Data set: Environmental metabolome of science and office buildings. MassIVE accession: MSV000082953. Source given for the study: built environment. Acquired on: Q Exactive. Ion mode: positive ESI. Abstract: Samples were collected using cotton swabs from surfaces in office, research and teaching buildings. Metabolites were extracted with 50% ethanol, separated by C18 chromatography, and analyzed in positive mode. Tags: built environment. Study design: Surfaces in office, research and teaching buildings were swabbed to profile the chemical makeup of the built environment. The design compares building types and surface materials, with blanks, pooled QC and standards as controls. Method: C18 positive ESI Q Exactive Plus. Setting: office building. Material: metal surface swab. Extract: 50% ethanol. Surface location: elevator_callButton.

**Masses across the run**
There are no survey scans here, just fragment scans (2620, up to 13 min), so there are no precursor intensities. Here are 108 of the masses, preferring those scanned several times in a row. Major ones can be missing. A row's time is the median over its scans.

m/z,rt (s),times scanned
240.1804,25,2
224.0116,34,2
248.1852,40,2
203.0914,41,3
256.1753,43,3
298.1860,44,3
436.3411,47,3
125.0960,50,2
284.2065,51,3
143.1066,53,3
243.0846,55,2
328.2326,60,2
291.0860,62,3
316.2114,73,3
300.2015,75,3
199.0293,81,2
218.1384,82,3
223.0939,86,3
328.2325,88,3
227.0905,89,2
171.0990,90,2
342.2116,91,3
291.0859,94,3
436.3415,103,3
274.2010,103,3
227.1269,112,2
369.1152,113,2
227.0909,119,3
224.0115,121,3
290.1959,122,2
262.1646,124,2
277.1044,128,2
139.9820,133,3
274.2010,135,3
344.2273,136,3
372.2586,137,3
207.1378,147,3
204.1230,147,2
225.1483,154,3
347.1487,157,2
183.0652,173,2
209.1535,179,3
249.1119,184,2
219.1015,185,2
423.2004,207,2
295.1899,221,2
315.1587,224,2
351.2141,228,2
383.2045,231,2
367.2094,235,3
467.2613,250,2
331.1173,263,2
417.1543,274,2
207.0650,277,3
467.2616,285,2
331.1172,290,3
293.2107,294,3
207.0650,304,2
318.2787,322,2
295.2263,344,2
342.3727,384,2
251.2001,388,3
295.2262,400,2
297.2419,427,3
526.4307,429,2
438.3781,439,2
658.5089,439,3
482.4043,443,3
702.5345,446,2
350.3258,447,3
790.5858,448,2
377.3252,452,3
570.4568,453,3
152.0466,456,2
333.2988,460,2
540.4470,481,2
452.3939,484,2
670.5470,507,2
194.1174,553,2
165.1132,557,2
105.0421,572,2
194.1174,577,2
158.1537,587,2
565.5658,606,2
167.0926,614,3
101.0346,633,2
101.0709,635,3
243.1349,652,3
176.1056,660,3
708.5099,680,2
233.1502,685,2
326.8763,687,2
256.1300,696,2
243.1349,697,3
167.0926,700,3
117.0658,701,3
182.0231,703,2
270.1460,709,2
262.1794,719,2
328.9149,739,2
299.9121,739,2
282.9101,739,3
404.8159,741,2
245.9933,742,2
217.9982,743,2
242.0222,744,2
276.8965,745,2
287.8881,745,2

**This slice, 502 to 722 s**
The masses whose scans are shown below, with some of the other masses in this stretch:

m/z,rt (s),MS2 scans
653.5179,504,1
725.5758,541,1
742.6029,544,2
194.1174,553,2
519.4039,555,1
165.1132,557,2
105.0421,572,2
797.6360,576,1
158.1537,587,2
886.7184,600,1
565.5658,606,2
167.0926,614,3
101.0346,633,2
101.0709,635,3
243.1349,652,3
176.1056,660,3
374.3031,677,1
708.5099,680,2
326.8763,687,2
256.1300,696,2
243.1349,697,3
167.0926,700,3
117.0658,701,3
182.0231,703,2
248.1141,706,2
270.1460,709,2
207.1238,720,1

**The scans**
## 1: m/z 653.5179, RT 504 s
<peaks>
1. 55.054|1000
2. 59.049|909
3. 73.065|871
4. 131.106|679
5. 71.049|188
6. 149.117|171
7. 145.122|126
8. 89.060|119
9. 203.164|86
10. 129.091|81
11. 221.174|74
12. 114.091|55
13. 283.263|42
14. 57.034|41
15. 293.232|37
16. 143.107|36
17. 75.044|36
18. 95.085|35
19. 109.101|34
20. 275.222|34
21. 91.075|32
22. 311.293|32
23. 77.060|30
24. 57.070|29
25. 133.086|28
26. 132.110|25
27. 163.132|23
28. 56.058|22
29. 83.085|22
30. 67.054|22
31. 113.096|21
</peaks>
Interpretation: Fragments with one fitting formula: 131.106 C7H15O2+, 73.065 C4H9O+, 71.049 C4H7O+, 59.049 C3H7O+, 55.054 C4H7+. Candidate ion formulas, none certain: C35H73O10+ 0.16. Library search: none.

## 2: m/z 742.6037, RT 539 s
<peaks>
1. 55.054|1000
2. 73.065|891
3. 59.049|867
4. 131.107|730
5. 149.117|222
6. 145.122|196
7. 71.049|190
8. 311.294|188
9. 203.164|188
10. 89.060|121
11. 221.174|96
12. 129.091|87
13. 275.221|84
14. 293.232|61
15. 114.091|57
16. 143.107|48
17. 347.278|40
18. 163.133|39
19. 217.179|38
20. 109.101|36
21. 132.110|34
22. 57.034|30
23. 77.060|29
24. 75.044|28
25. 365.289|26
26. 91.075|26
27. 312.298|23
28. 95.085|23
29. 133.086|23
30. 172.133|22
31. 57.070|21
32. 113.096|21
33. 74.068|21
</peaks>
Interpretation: C39H84NO11+; most likely C39H80O11 as [M+NH4]+. No structure assigned. This scan alone may not settle the call. Estimated probability 0.76.

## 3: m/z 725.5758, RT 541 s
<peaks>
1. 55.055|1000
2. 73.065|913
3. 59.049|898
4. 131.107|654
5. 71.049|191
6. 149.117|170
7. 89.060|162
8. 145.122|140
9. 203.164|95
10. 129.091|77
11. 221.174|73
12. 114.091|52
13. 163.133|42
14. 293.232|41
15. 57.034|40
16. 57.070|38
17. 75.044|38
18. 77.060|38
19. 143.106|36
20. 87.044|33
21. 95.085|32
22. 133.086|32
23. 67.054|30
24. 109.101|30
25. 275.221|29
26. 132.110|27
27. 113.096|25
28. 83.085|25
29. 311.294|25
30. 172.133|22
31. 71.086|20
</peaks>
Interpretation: Appears at about the same time as scan 2, and together they fit one molecule, C39H80O11, as [M+NH4]+ there and [M+H]+ here. From this scan alone: Fragments with one fitting formula: 131.107 C7H15O2+, 73.065 C4H9O+, 71.049 C4H7O+, 59.049 C3H7O+, 55.055 C4H7+. Candidate ion formulas, none certain: C39H81O11+ 0.33. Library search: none.

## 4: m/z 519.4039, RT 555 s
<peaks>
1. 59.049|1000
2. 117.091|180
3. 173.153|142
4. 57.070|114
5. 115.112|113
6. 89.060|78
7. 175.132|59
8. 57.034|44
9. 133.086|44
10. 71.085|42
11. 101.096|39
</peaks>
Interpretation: Candidate ion formulas, none certain: C32H55O5+ 0.90. If C32H55O5+: peaks explained: 117.091 C6H13O2+, 59.049 C3H7O+. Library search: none.

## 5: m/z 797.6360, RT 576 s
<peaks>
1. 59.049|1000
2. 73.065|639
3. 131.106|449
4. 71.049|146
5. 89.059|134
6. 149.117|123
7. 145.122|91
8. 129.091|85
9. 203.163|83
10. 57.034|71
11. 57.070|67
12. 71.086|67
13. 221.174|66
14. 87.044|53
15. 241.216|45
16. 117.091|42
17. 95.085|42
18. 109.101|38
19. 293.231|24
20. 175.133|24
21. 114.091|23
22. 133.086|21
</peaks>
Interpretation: Fragments with one fitting formula: 131.106 C7H15O2+, 89.059 C4H9O2+, 73.065 C4H9O+, 71.049 C4H7O+, 59.049 C3H7O+. No formula scored well. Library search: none.

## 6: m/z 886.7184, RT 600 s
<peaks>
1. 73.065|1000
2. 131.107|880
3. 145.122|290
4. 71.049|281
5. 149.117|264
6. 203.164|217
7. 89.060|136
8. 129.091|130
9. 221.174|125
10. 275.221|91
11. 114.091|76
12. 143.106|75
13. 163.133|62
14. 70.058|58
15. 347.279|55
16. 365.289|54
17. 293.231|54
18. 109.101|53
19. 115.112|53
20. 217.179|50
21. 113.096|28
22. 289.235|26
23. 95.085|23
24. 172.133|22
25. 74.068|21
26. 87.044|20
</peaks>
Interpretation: Fragments with one fitting formula: 149.117 C7H17O3+, 145.122 C8H17O2+, 131.107 C7H15O2+, 73.065 C4H9O+, 71.049 C4H7O+. No formula scored well. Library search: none.

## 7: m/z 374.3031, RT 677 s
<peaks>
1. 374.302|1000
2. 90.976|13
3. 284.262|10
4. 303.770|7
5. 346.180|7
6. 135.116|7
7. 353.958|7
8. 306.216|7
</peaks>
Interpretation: The ion is C22H41NNaO2+. This ion alone may not settle the call.

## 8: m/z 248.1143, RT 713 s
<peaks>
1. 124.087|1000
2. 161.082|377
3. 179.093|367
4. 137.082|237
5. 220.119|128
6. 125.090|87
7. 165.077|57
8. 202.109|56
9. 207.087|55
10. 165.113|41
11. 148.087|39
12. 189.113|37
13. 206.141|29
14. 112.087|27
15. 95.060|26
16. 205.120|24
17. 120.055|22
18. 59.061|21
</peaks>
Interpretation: Losses from the precursor: CO to 220.119. Assigned ions: 161.082 C8H9N4+, 124.087 C6H10N3+. Best ion formula, uncertain: C11H14N5O2+. Estimated probability 0.61.

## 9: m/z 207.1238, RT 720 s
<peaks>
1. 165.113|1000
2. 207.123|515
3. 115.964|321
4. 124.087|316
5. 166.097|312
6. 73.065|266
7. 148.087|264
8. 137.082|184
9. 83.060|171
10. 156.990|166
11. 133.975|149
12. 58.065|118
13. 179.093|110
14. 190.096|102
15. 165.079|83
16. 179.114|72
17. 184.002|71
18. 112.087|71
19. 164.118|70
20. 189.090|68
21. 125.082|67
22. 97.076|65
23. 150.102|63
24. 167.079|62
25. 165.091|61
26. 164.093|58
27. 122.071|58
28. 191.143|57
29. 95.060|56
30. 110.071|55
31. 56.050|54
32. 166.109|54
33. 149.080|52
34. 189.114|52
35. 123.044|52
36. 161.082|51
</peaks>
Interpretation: Losses from the precursor: NH3 to 190.096, C2H4 to 179.093, C2H2O to 165.113. Assigned ions: 166.097 C8H12N3O+, 165.113 C8H13N4+, 124.087 C6H10N3+. Best ion formula, uncertain: C10H15N4O+. Estimated probability 0.87.

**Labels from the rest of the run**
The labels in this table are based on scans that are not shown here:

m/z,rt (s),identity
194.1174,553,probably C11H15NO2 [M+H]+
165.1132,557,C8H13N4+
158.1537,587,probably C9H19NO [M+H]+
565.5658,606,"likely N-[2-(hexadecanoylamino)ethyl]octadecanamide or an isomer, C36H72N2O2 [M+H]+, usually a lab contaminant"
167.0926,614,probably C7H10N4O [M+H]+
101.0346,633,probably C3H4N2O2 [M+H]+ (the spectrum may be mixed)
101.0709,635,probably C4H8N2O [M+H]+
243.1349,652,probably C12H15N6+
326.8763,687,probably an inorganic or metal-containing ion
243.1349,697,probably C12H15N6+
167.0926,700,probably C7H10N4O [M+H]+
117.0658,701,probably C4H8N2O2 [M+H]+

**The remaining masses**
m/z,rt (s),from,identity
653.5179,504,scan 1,unassigned
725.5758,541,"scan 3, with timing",probably [M+H]+ of the molecule that gives 742.6029 (C39H80O11)
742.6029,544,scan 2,probably C39H80O11 [M+NH4]+
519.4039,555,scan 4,unassigned
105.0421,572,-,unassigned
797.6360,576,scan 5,unassigned
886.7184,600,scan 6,unassigned
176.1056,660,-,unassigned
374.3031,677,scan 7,probably C22H41NNaO2+
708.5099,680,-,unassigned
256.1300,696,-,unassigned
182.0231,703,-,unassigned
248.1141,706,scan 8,tentatively C11H14N5O2+
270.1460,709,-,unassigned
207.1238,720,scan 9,tentatively C10H15N4O+

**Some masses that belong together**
- At 544 s, 2 masses probably come from one molecule, C39H80O11: 742.6029 [M+NH4]+ and 725.5758 [M+H]+.